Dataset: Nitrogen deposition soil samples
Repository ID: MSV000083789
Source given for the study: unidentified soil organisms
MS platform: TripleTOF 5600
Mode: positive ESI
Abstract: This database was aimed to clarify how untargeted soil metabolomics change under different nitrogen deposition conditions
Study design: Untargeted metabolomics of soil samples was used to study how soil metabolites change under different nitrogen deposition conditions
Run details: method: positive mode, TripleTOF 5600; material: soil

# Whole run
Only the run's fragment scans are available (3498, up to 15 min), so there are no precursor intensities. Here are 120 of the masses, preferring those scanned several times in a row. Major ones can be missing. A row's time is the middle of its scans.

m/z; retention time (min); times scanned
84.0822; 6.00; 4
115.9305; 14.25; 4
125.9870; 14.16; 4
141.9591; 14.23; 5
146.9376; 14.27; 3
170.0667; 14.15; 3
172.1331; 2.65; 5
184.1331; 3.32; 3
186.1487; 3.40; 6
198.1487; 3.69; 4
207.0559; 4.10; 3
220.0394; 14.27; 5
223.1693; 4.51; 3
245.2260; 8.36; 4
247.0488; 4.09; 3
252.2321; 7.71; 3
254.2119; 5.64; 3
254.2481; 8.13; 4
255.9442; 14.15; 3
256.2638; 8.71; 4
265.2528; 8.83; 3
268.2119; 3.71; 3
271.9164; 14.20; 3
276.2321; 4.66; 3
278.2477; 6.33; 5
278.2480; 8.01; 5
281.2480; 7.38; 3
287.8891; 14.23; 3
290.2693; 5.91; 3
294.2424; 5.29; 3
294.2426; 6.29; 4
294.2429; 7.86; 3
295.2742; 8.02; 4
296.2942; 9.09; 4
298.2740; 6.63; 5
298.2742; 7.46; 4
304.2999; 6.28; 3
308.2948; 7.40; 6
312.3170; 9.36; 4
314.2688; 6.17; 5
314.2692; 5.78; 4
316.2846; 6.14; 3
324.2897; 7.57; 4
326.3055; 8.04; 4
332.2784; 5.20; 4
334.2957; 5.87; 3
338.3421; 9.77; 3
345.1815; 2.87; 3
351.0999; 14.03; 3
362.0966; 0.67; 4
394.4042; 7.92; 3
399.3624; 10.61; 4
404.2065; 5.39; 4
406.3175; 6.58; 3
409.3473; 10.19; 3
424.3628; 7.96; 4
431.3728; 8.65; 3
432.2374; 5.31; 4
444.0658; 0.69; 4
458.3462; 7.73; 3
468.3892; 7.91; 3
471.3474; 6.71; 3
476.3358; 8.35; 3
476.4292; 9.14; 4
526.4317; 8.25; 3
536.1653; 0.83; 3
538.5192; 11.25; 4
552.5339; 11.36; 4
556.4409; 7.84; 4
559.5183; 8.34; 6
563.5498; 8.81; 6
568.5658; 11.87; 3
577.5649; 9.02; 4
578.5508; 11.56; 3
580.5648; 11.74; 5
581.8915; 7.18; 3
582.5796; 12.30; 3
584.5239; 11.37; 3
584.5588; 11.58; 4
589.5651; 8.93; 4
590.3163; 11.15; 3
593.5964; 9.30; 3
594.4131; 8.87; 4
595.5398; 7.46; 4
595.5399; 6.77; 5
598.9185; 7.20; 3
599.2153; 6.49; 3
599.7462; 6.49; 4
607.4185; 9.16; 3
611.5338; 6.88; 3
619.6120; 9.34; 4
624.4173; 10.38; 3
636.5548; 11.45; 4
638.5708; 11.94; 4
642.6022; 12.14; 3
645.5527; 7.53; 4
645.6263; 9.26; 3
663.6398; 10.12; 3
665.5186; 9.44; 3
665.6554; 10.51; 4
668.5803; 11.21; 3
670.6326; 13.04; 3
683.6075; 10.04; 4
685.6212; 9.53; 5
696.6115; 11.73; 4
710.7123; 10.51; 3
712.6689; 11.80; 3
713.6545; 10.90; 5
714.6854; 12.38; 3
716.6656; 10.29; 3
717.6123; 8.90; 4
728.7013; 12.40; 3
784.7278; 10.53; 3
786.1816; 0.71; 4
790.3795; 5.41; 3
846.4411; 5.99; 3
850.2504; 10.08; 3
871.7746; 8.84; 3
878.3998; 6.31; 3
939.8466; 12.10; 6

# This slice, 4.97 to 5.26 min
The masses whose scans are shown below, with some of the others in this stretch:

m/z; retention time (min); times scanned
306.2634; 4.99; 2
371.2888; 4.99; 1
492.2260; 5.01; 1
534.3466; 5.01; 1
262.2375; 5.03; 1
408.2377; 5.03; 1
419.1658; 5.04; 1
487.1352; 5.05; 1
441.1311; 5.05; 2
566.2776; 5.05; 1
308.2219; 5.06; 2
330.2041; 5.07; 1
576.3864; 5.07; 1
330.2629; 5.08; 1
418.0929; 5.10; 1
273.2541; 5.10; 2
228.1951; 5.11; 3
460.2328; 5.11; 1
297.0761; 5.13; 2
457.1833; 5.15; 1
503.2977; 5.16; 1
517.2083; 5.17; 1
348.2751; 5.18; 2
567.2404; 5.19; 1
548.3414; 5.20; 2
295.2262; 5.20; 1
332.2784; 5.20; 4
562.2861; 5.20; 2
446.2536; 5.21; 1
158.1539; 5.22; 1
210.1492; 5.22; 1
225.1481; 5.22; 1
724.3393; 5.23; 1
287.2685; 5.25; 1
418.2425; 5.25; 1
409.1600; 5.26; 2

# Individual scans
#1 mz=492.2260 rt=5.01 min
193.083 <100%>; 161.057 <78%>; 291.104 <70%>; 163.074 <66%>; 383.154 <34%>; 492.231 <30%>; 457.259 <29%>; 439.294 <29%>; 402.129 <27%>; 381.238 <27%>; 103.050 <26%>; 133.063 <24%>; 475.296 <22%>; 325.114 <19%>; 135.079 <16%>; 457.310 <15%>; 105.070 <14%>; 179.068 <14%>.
The ion is C25H34NO9+. A better scan would help confirm this. Much of the strong signal is not assigned to this ion.

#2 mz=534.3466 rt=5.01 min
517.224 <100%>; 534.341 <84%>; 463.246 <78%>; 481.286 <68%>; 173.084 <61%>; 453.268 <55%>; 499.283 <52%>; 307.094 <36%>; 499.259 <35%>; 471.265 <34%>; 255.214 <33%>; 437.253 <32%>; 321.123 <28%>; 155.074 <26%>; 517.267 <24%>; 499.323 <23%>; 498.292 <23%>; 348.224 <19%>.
Unassigned.

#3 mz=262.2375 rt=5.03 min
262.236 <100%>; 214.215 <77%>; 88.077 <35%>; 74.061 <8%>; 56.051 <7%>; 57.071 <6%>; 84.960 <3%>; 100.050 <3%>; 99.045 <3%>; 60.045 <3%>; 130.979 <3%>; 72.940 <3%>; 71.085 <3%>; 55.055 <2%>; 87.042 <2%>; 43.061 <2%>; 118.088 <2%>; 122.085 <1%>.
[M+H]+ of C14H31NO3; a weak lead is N,N-bis(2-hydroxyethyl)decan-1-amine oxide, CCCCCCCCCC[N+]([O-])(CCO)CCO or something close to it.
Annotated peaks: 57.071 C4H9+; 74.061 C3H8NO+ (C11H24O2 lost); 88.077 C4H10NO+ (C10H22O2 lost); 214.215 C13H28NO+ (CH4O2 lost); 262.236 C14H32NO3+ precursor

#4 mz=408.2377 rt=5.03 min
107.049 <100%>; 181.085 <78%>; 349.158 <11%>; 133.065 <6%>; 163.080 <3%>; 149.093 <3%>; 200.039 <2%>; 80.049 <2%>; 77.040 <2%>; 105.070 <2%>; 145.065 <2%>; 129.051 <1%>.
Tentative composition C22H34NO6+.
Annotated peaks: 107.049 C7H7O+; 133.065 C9H9O+; 181.085 C10H13O3+

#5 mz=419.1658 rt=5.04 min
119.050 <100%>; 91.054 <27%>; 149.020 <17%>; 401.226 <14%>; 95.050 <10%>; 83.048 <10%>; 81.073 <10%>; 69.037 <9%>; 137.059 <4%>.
Tentative composition C22H27O8+. A better scan would help confirm this.
Annotated peaks: 83.048 C5H7O+; 91.054 C7H7+; 95.050 C6H7O+; 119.050 C8H7O+; 137.059 C8H9O2+

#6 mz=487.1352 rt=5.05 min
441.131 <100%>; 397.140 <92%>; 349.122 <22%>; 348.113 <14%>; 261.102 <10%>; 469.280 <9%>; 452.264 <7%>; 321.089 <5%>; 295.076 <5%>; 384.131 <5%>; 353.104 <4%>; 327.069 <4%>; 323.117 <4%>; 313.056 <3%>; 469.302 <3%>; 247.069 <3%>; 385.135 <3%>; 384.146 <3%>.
Precursor loses CH2O2 to 441.131. Formula candidates: C23H23N2O10+ 0.42; C24H27N2O5S2+ 0.21.

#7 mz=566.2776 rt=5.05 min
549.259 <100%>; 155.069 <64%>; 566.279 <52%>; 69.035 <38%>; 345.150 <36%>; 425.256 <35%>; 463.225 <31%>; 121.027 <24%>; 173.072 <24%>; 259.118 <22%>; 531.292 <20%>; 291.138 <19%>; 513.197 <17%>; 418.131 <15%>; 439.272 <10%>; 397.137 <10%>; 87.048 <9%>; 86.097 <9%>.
The ion is C25H44NO13+. A better scan would help confirm this.
Annotated peaks: 121.027 C7H5O2+; 155.069 C8H11O3+; 259.118 C12H19O6+; 291.138 C20H19O2+; 397.137 C15H25O12+ (C10H19NO lost); 425.256 C23H37O7+ (C2H7NO6 lost); 439.272 C24H39O7+ (CH5NO6 lost); 549.259 C25H41O13+ (NH3 lost); 566.279 C25H44NO13+ precursor

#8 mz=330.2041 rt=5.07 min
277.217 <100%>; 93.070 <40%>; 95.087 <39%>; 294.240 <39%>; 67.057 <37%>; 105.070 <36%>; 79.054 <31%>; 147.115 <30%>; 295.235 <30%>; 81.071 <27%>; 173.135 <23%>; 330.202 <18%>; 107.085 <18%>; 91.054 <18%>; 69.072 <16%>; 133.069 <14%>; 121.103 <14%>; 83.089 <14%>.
Tentative composition C18H29NNaO3+. This ion alone may not settle the call.
Annotated peaks: 79.054 C6H7+; 81.071 C6H9+; 91.054 C7H7+; 93.070 C7H9+; 95.087 C7H11+; 105.070 C8H9+; 277.217 C18H29O2+ (NNaO lost); 330.202 C18H29NNaO3+ precursor

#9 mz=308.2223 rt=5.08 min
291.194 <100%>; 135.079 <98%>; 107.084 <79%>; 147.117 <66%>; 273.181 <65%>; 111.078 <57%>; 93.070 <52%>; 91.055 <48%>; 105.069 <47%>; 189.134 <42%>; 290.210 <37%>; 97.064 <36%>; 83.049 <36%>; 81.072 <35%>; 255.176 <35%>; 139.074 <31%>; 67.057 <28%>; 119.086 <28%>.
Precursor loses H2O to 290.210. Small ions: 147.117 C11H15+, 119.086 C9H11+, 93.070 C7H9+, 91.055 C7H7+. Possible markers: 91.055 (benzyl or tropylium).

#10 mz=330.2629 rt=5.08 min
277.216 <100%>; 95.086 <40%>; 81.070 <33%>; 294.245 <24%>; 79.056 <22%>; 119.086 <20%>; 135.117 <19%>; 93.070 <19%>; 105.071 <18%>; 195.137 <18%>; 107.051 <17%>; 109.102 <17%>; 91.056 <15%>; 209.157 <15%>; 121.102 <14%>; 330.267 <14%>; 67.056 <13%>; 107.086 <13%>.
The ion is C18H36NO4+.
Annotated peaks: 79.056 C6H7+; 81.070 C6H9+; 93.070 C7H9+; 95.086 C7H11+; 105.071 C8H9+; 107.051 C7H7O+; 107.086 C8H11+; 109.102 C8H13+; 119.086 C9H11+; 121.102 C9H13+; 135.117 C10H15+; 277.216 C18H29O2+ (2 H2O + NH3 lost); 294.245 C18H32NO2+ (2 H2O lost); 330.267 C18H36NO4+ precursor

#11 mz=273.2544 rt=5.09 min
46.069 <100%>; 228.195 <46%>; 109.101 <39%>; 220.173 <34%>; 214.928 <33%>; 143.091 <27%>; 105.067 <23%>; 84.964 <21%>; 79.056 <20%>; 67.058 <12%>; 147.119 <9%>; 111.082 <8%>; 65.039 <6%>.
Small ions: 65.039 C5H5+.

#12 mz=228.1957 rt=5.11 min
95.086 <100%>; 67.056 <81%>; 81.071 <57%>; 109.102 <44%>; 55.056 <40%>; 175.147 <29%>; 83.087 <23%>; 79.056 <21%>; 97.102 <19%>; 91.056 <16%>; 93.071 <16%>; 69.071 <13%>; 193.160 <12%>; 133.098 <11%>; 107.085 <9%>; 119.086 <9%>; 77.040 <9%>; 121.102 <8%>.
The ion is C13H26NO2+.
Annotated peaks: 69.071 C5H9+ (C8H17NO2 lost); 77.040 C6H5+; 81.071 C6H9+ (C7H17NO2 lost); 83.087 C6H11+ (C7H15NO2 lost); 91.056 C7H7+; 93.071 C7H9+; 95.086 C7H11+ (C6H15NO2 lost); 97.102 C7H13+ (C6H13NO2 lost); 107.085 C8H11+; 109.102 C8H13+ (C5H13NO2 lost); 119.086 C9H11+; 121.102 C9H13+; 175.147 C13H19+ (2 H2O + NH3 lost); 193.160 C13H21O+ (H2O + NH3 lost)

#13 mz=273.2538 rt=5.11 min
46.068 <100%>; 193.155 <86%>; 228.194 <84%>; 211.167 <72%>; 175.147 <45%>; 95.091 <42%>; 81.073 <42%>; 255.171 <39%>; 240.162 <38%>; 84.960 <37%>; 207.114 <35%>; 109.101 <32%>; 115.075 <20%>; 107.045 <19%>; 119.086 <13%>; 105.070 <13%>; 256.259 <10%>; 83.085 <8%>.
Small ions: 83.085 C6H11+.

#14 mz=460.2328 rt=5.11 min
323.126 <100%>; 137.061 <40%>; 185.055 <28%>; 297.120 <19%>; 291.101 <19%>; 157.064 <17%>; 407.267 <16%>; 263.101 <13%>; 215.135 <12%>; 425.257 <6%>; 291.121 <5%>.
The ion is C25H34NO7+. A better scan would help confirm this. Much of the strong signal is not assigned to this ion.

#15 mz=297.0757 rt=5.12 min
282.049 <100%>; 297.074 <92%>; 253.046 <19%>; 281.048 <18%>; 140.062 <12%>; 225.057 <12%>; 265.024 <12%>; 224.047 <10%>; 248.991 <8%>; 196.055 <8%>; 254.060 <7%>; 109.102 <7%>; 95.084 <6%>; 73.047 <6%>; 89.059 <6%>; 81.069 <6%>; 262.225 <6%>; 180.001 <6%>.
Tentative composition C17H13O5+. A better scan would help confirm this. Much of the strong signal is not assigned to this ion.

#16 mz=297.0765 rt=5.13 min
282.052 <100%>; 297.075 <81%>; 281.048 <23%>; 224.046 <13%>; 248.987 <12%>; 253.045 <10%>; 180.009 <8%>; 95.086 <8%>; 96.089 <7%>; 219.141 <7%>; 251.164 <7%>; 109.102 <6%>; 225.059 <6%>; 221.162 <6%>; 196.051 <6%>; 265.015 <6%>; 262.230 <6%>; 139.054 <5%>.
Tentative composition C17H13O5+.
Annotated peaks: 139.054 C11H7+ (C6H6O5 lost); 297.075 C17H13O5+ precursor

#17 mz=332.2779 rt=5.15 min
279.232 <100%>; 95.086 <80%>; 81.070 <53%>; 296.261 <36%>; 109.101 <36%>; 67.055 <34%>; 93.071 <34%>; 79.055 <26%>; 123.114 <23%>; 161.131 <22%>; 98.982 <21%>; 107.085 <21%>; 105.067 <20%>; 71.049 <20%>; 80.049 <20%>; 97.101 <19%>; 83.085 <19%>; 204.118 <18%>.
Tentative composition C18H38NO4+.
Annotated peaks: 67.055 C5H7+; 71.049 C4H7O+; 79.055 C6H7+; 81.070 C6H9+; 83.085 C6H11+; 93.071 C7H9+; 95.086 C7H11+; 97.101 C7H13+; 107.085 C8H11+; 109.101 C8H13+; 161.131 C12H17+; 279.232 C18H31O2+ (2 H2O + NH3 lost)

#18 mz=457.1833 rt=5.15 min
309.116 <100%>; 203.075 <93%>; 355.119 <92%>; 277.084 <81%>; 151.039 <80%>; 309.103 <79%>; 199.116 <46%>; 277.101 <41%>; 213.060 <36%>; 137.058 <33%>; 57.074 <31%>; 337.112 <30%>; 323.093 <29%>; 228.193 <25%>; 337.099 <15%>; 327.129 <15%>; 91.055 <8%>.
Tentative composition C25H29O8+. A better scan would help confirm this.

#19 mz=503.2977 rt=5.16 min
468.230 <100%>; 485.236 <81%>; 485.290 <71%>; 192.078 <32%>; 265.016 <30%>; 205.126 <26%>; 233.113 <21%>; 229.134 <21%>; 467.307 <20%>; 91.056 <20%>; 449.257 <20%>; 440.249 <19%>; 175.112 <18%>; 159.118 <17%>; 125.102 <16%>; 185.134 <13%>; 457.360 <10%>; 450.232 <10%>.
Tentative composition C27H44NaO7+.

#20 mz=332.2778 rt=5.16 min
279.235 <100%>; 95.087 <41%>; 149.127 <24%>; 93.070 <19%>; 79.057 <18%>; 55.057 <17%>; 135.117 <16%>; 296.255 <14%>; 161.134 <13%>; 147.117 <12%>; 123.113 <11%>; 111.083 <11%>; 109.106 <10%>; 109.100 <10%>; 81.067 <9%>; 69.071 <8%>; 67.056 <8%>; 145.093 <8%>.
Tentative composition C18H38NO4+. A better scan would help confirm this.

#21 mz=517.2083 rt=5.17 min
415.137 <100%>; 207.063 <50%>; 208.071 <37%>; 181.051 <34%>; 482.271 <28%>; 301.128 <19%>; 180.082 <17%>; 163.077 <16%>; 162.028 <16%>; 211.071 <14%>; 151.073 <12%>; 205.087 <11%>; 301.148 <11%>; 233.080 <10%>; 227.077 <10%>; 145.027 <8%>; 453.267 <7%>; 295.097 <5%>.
Formula candidates: C22H38NaO10S+ 0.10.

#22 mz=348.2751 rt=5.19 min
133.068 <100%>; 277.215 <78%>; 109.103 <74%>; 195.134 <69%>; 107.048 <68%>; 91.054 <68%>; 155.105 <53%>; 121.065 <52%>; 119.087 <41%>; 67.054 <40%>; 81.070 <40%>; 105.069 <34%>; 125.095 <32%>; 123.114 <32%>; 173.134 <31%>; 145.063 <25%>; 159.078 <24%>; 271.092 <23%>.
Tentative composition C18H38NO5+. Much of the strong signal is not assigned to this ion.

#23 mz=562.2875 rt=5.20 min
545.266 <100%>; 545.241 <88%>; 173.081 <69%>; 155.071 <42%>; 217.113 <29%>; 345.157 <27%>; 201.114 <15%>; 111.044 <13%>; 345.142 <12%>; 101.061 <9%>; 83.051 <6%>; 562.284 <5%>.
Tentative composition C26H44NO12+.

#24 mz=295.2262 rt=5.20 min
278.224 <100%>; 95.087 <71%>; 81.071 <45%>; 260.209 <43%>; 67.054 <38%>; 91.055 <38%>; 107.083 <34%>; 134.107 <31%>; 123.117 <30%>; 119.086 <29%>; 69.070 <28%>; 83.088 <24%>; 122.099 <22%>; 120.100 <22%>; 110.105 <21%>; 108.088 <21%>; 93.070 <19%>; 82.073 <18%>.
Small ions: 119.086 C9H11+, 91.055 C7H7+, 81.071 C6H9+, 69.070 C5H9+. Possible markers: 91.055 (benzyl or tropylium).

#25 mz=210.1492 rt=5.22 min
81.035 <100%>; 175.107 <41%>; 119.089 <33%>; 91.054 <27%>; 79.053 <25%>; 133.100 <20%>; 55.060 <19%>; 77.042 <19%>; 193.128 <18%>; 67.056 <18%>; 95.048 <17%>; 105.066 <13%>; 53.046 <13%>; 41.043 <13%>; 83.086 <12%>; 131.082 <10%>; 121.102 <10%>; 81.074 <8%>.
The ion is C12H20NO2+. A better scan would help confirm this. Much of the strong signal is not assigned to this ion.

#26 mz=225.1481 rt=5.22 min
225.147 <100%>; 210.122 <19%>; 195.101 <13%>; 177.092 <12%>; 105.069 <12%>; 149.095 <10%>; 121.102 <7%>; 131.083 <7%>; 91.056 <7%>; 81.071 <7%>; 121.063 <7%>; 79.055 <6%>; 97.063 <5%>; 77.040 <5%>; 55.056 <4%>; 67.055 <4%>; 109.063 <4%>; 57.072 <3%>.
Likely formula C13H20O3 ([M+H]+, ion C13H21O3+).
Annotated peaks: 55.056 C4H7+ (C9H14O3 lost); 67.055 C5H7+ (C8H14O3 lost); 79.055 C6H7+ (C7H14O3 lost); 81.071 C6H9+ (C7H12O3 lost); 91.056 C7H7+ (C6H14O3 lost); 97.063 C6H9O+ (C7H12O2 lost); 105.069 C8H9+ (C5H12O3 lost); 109.063 C7H9O+ (C6H12O2 lost); 121.063 C8H9O+ (C5H12O2 lost); 121.102 C9H13+ (C4H8O3 lost); 149.095 C10H13O+ (C3H8O2 lost); 177.092 C11H13O2+; 195.101 C11H15O3+ (C2H6 lost); 225.147 C13H21O3+ precursor

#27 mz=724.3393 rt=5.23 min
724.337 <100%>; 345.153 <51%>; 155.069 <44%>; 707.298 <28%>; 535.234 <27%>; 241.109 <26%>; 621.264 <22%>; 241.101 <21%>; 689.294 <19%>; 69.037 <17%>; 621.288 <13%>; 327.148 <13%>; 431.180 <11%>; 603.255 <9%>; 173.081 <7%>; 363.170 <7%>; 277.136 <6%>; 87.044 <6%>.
The ion is C32H54NO17+.
Annotated peaks: 87.044 C4H7O2+; 155.069 C8H11O3+; 173.081 C8H13O4+; 241.101 C19H13+; 345.153 C16H25O8+; 535.234 C24H39O13+ (C8H15NO4 lost); 603.255 C24H43O17+ (C8H11N lost); 724.337 C32H54NO17+ precursor

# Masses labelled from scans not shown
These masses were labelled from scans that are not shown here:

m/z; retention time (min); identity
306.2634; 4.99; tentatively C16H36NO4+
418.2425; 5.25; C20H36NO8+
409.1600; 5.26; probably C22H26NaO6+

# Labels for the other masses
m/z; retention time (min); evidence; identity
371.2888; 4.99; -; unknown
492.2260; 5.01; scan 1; probably C25H34NO9+ (the spectrum may be mixed)
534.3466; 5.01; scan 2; unknown
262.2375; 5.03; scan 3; tentatively N,N-bis(2-hydroxyethyl)decan-1-amine oxide or an isomer, C14H31NO3 [M+H]+, usually a lab contaminant
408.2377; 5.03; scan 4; tentatively C22H34NO6+
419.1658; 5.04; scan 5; tentatively C22H27O8+
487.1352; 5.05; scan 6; unknown
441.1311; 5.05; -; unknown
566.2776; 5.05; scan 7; probably C25H44NO13+
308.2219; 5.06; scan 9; unknown
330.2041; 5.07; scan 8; tentatively C18H29NNaO3+
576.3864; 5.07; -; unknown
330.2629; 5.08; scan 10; C18H36NO4+
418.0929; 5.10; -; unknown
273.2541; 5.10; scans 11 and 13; unknown
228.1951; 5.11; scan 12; C13H26NO2+
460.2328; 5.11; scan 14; probably C25H34NO7+ (the spectrum may be mixed)
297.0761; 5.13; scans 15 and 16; tentatively C17H13O5+ (the spectrum may be mixed)
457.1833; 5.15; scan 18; tentatively C25H29O8+
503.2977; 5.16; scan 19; tentatively C27H44NaO7+
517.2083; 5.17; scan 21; unknown
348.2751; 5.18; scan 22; tentatively C18H38NO5+ (the spectrum may be mixed)
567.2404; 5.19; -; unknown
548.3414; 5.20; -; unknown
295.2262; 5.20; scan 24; unknown
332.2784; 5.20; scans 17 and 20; tentatively C18H38NO4+
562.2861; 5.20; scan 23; tentatively C26H44NO12+
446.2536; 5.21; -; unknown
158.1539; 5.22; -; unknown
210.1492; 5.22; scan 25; probably C12H20NO2+ (the spectrum may be mixed)
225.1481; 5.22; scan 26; probably C13H20O3 [M+H]+
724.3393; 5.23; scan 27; C32H54NO17+
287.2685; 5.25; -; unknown